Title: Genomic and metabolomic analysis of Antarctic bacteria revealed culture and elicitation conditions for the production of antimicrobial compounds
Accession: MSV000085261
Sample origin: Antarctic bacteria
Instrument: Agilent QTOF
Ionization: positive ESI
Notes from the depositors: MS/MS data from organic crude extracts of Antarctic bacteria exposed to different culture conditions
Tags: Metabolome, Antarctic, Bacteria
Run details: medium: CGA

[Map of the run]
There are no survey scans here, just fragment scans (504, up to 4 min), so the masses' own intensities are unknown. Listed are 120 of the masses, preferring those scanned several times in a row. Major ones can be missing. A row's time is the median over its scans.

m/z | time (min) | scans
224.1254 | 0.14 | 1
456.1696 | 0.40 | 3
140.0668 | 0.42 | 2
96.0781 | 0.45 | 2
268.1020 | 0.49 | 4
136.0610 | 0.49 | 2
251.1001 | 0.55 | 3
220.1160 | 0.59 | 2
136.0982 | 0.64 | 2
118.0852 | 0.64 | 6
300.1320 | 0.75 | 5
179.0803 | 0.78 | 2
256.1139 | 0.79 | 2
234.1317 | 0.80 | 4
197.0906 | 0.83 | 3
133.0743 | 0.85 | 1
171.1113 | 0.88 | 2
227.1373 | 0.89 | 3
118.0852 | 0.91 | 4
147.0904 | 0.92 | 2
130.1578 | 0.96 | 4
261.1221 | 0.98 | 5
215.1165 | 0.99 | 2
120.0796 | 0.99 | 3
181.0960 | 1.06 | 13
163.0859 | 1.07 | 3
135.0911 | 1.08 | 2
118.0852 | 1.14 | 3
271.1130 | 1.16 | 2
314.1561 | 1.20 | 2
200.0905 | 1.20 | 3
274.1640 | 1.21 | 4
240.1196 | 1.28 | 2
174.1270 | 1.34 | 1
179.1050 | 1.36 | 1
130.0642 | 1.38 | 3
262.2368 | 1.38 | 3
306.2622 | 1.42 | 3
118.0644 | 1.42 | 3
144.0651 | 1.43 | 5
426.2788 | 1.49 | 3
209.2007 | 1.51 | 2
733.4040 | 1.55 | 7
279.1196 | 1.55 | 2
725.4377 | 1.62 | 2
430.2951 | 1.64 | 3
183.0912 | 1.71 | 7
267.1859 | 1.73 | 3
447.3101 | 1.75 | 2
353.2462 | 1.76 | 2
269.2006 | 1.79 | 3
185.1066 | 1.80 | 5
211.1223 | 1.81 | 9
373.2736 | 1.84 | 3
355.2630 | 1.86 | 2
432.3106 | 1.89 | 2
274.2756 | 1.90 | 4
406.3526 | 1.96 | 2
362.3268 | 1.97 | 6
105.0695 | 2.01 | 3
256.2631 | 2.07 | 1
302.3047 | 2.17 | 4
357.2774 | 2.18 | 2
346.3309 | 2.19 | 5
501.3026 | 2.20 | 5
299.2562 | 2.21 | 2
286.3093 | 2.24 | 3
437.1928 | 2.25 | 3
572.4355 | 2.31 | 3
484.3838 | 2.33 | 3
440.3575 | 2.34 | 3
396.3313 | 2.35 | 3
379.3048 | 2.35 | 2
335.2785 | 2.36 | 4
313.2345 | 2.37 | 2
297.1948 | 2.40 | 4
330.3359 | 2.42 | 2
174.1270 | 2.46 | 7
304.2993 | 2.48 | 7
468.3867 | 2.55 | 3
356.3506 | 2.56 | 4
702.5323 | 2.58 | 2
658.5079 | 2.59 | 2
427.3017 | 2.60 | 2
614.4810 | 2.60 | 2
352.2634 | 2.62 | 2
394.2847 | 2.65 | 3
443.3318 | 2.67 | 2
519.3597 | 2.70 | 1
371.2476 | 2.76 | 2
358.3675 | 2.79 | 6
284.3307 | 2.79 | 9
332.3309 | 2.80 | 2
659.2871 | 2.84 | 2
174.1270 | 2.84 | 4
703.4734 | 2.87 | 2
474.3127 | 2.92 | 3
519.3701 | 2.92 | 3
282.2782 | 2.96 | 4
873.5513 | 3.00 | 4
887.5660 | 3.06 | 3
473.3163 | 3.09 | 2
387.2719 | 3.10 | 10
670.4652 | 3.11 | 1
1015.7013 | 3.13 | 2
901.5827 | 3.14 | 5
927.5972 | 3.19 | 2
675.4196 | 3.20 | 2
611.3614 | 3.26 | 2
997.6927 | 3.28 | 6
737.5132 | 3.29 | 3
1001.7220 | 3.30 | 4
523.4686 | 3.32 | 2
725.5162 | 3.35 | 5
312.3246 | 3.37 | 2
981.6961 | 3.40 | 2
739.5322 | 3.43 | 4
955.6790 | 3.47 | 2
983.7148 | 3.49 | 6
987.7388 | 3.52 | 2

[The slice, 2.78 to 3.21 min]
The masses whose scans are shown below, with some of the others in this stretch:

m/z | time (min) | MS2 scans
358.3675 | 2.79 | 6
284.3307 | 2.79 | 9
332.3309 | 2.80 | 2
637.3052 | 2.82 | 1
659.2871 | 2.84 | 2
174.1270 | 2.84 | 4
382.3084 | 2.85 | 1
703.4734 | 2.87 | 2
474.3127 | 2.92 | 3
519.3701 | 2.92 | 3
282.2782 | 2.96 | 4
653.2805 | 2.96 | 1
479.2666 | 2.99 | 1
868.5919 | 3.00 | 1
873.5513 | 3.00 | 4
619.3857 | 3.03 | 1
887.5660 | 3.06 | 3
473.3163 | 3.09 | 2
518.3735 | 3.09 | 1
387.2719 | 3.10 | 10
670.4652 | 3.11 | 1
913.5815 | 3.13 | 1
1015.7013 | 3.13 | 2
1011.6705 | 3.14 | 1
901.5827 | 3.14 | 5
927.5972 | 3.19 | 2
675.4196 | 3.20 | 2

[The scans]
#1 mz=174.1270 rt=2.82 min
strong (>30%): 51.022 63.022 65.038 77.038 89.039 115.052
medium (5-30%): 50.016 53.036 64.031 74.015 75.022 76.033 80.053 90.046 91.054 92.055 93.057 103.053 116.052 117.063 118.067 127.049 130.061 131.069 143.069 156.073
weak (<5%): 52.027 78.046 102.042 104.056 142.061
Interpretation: [M+H]+ of C12H15N; best candidate, uncertain: 2,2,4-Trimethyl-1,2-dihydroquinoline, CC1=CC(C)(C)Nc2ccccc21.
Assigned peaks: 51.022 C4H3+ | 63.022 C5H3+ | 65.038 C5H5+ | 77.038 C6H5+ | 89.039 C7H5+ | 91.054 C7H7+ | 103.053 C8H7+
Structure candidates for C12H15N [M+H]+, most likely first: 0.55 2,2,4-Trimethyl-1,2-dihydroquinoline, CC1=CC(C)(C)Nc2ccccc21 | 0.45 other

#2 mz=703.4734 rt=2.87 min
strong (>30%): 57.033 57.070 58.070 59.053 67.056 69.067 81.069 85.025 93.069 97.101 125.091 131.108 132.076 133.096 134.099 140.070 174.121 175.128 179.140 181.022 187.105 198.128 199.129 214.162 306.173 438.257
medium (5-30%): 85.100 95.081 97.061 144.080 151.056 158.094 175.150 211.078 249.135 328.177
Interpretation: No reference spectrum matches. Formula: undetermined. Fragments with one fitting formula: 97.101 C7H13+, 85.100 C6H13+, 57.070 C4H9+, 57.033 C3H5O+.

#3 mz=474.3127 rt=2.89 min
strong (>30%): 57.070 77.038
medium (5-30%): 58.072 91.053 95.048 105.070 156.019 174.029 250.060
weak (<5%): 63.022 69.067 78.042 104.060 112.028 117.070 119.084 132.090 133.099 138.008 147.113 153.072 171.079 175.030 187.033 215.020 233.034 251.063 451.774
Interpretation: Ion formula probably C28H45NO3P+. Class: Benzene and substituted derivatives.
Assigned peaks: 57.070 C4H9+ | 77.038 C6H5+ | 91.053 C7H7+ | 105.070 C8H9+ | 250.060 C12H13NO3P+
Structure candidates for C28H44NO3P [M+H]+, most likely first: 0.15 CC(C)(C)c1ccc(OP(N)(=O)Oc2ccc(C(C)(C)C)cc2C(C)(C)C)c(C(C)(C)C)c1 (in silico) | 0.85 other

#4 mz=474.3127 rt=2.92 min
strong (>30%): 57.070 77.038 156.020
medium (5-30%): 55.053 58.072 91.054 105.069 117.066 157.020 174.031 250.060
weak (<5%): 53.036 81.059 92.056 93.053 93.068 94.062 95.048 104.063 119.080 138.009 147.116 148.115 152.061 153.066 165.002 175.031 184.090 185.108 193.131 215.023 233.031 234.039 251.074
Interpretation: Ion formula probably C28H45NO3P+.
Assigned peaks: 55.053 C4H7+ | 57.070 C4H9+ | 77.038 C6H5+ | 91.054 C7H7+ | 105.069 C8H9+ | 174.031 C6H9NO3P+ | 250.060 C12H13NO3P+
Structure candidates for C28H44NO3P [M+H]+, most likely first: 0.15 CC(C)(C)c1ccc(OP(N)(=O)Oc2ccc(C(C)(C)C)cc2C(C)(C)C)c(C(C)(C)C)c1 (in silico) | 0.85 other

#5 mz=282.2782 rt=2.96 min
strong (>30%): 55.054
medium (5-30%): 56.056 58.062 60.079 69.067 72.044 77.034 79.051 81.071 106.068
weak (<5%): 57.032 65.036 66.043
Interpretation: The ion is C18H36NO+. A better scan would help confirm this.
Assigned peaks: 55.054 C4H7+ | 60.079 C3H10N+ | 72.044 C3H6NO+ | 81.071 C6H9+

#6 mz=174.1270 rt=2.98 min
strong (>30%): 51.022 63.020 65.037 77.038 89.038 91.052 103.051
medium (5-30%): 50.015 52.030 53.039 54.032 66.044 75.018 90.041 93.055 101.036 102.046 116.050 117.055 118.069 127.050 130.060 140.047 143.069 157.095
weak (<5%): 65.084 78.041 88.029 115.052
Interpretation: [M+H]+ of C12H15N; best candidate, uncertain: 2,2,4-Trimethyl-1,2-dihydroquinoline, CC1=CC(C)(C)Nc2ccccc21.
Assigned peaks: 51.022 C4H3+ | 53.039 C4H5+ | 65.037 C5H5+ | 77.038 C6H5+ | 89.038 C7H5+ | 91.052 C7H7+ | 116.050 C8H6N+
Structure candidates for C12H15N [M+H]+, most likely first: 0.54 2,2,4-Trimethyl-1,2-dihydroquinoline, CC1=CC(C)(C)Nc2ccccc21 | 0.46 other

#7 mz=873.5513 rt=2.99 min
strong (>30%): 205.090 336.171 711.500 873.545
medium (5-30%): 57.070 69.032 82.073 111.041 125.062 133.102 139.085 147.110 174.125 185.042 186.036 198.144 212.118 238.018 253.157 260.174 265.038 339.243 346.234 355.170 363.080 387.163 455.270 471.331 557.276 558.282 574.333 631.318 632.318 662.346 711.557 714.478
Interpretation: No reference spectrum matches. Formula: undetermined. Neutral losses: C6H10O5 to 711.500. Fragments with one fitting formula: 133.102 C10H13+, 57.070 C4H9+.

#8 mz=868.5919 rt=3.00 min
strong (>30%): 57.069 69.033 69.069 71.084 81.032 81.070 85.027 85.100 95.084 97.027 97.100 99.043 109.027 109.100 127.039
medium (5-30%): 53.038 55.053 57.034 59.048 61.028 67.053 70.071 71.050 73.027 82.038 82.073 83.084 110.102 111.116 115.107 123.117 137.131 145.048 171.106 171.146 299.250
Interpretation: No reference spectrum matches. Formula: undetermined. Fragments with one fitting formula: 123.117 C9H15+, 111.116 C8H15+, 97.100 C7H13+, 85.100 C6H13+, 83.084 C6H11+, 73.027 C3H5O2+, 71.084 C5H11+, 69.069 C5H9+, 61.028 C2H5O2+, 59.048 C3H7O+, 57.069 C4H9+, 57.034 C3H5O+, 55.053 C4H7+.

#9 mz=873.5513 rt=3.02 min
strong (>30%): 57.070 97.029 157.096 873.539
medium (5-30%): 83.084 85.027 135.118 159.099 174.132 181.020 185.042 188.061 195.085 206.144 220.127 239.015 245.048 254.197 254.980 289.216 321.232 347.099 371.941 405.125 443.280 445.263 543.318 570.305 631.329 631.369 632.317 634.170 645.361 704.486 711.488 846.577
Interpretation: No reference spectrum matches. Formula: undetermined. Fragments with one fitting formula: 135.118 C10H15+, 83.084 C6H11+, 57.070 C4H9+.

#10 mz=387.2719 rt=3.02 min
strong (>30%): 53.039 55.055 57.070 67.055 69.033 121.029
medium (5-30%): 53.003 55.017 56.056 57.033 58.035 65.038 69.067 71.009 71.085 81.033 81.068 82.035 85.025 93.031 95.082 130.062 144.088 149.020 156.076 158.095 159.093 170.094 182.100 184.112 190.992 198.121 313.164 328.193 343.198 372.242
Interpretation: Ion formula probably C21H39O6+.
Assigned peaks: 53.003 C3HO+ | 53.039 C4H5+ | 55.017 C3H3O+ | 55.055 C4H7+ | 57.033 C3H5O+ | 57.070 C4H9+ | 65.038 C5H5+ | 67.055 C5H7+ | 69.033 C4H5O+ | 71.085 C5H11+ | 81.033 C5H5O+ | 81.068 C6H9+ | 121.029 C7H5O2+

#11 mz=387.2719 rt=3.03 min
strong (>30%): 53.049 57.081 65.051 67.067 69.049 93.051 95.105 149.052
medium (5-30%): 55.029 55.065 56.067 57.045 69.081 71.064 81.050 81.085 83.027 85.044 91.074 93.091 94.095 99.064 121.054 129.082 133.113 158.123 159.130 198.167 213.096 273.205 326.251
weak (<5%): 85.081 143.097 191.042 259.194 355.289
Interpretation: Ion formula probably C21H39O6+. A better scan would help confirm this. Some main peaks are unassigned, so the spectrum may be mixed.

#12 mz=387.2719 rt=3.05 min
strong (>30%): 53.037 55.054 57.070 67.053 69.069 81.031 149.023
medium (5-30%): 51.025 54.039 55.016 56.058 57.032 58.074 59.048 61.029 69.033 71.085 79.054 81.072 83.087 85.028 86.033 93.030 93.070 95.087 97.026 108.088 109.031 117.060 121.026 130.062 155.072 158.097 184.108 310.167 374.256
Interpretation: Ion formula probably C21H39O6+. A better scan would help confirm this.
Assigned peaks: 53.037 C4H5+ | 55.054 C4H7+ | 57.032 C3H5O+ | 57.070 C4H9+ | 59.048 C3H7O+ | 61.029 C2H5O2+ | 67.053 C5H7+ | 69.033 C4H5O+ | 69.069 C5H9+ | 71.085 C5H11+ | 79.054 C6H7+ | 83.087 C6H11+ | 85.028 C4H5O2+ | 93.070 C7H9+ | 95.087 C7H11+ | 149.023 C8H5O3+

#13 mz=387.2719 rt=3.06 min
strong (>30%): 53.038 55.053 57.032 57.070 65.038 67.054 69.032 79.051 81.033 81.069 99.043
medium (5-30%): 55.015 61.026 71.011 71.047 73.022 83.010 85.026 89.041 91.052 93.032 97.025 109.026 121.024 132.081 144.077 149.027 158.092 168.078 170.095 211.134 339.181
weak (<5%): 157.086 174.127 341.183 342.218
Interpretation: Ion formula probably C21H39O6+.
Assigned peaks: 53.038 C4H5+ | 55.053 C4H7+ | 57.070 C4H9+ | 65.038 C5H5+ | 67.054 C5H7+ | 69.032 C4H5O+ | 71.011 C3H3O2+ | 81.033 C5H5O+ | 81.069 C6H9+ | 93.032 C6H5O+ | 99.043 C5H7O2+ | 157.086 C8H13O3+ | 211.134 C12H19O3+

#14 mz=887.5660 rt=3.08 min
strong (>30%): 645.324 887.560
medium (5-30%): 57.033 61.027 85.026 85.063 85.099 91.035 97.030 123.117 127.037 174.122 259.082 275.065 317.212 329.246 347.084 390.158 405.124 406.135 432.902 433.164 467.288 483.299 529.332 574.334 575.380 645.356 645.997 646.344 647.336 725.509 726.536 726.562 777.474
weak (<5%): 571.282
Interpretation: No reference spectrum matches. Formula: undetermined. Neutral losses: C6H10O5 to 725.509. Fragments with one fitting formula: 123.117 C9H15+, 61.027 C2H5O2+, 57.033 C3H5O+.

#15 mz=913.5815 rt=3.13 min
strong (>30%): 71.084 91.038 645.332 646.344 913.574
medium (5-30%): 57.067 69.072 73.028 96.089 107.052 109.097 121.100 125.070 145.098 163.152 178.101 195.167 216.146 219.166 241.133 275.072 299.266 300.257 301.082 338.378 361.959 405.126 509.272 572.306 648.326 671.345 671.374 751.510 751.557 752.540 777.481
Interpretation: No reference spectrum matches. Formula: undetermined. Fragments with one fitting formula: 91.038 C3H7O3+, 73.028 C3H5O2+, 71.084 C5H11+.

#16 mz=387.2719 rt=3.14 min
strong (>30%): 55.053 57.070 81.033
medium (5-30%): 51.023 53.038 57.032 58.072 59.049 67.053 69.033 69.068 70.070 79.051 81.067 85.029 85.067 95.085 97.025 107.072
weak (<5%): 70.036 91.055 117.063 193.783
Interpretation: Ion formula probably C21H39O6+. A better scan would help confirm this.
Assigned peaks: 51.023 C4H3+ | 53.038 C4H5+ | 55.053 C4H7+ | 57.070 C4H9+ | 59.049 C3H7O+ | 67.053 C5H7+ | 69.033 C4H5O+ | 81.033 C5H5O+ | 85.029 C4H5O2+ | 95.085 C7H11+

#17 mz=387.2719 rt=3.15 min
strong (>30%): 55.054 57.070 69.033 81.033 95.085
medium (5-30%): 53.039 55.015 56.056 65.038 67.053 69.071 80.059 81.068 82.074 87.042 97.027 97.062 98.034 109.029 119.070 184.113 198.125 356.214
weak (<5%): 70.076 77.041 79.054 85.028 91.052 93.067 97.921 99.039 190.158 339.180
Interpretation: Ion formula probably C21H39O6+. A better scan would help confirm this.
Assigned peaks: 53.039 C4H5+ | 55.054 C4H7+ | 57.070 C4H9+ | 65.038 C5H5+ | 67.053 C5H7+ | 69.033 C4H5O+ | 69.071 C5H9+ | 79.054 C6H7+ | 81.033 C5H5O+ | 81.068 C6H9+ | 85.028 C4H5O2+ | 95.085 C7H11+ | 97.027 C5H5O2+ | 109.029 C6H5O2+ | 119.070 C5H11O3+

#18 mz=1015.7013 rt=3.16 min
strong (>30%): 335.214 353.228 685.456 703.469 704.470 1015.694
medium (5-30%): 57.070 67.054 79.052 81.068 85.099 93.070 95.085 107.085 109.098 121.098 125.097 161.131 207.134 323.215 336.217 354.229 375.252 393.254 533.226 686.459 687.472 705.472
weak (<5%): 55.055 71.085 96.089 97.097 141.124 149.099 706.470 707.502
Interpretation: Ion formula probably C57H100NaO13+.
Assigned peaks: 55.055 C4H7+ | 57.070 C4H9+ | 67.054 C5H7+ | 71.085 C5H11+ | 93.070 C7H9+ | 95.085 C7H11+ | 107.085 C8H11+ | 125.097 C8H13O+ | 207.134 C11H20NaO2+ | 1015.694 precursor

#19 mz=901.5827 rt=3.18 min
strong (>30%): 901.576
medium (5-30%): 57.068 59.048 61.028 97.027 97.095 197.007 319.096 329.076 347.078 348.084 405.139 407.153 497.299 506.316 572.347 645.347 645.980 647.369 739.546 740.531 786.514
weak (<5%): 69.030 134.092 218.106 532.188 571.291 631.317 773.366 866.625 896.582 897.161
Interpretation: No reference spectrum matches. Formula: undetermined. Fragments with one fitting formula: 61.028 C2H5O2+, 59.048 C3H7O+.

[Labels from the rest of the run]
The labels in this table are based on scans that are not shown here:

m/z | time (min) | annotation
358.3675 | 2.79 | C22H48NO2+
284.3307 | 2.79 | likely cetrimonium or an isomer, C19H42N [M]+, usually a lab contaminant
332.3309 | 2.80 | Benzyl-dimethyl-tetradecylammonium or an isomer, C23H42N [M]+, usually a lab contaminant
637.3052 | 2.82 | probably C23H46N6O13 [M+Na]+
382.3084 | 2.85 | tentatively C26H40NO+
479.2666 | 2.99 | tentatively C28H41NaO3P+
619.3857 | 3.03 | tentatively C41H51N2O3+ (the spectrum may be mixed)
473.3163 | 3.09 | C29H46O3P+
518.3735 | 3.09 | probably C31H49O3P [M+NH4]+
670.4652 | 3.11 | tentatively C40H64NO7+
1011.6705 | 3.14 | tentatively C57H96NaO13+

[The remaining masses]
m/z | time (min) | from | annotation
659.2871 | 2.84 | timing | probably [M+2Na-H]+ of the molecule that gives 637.3052 (C23H46N6O13)
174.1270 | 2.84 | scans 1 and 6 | tentatively 2,2,4-Trimethyl-1,2-dihydroquinoline, C12H15N [M+H]+, usually a lab contaminant
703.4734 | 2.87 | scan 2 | not assigned
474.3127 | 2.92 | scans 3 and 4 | tentatively C28H45NO3P+
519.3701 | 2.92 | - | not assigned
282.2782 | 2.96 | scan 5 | probably C18H36NO+
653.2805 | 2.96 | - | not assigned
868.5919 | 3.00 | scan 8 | not assigned
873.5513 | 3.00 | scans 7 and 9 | not assigned
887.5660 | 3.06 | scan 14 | not assigned
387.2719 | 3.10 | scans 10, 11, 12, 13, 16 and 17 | tentatively C21H39O6+
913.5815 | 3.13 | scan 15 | not assigned
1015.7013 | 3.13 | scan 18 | tentatively C57H100NaO13+
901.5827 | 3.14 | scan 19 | not assigned
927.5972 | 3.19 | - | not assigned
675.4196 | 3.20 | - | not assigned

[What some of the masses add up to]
- At 2.82 min, 2 masses probably come from one molecule, C23H46N6O13: 637.3052 [M+Na]+ and 659.2871 [M+2Na-H]+.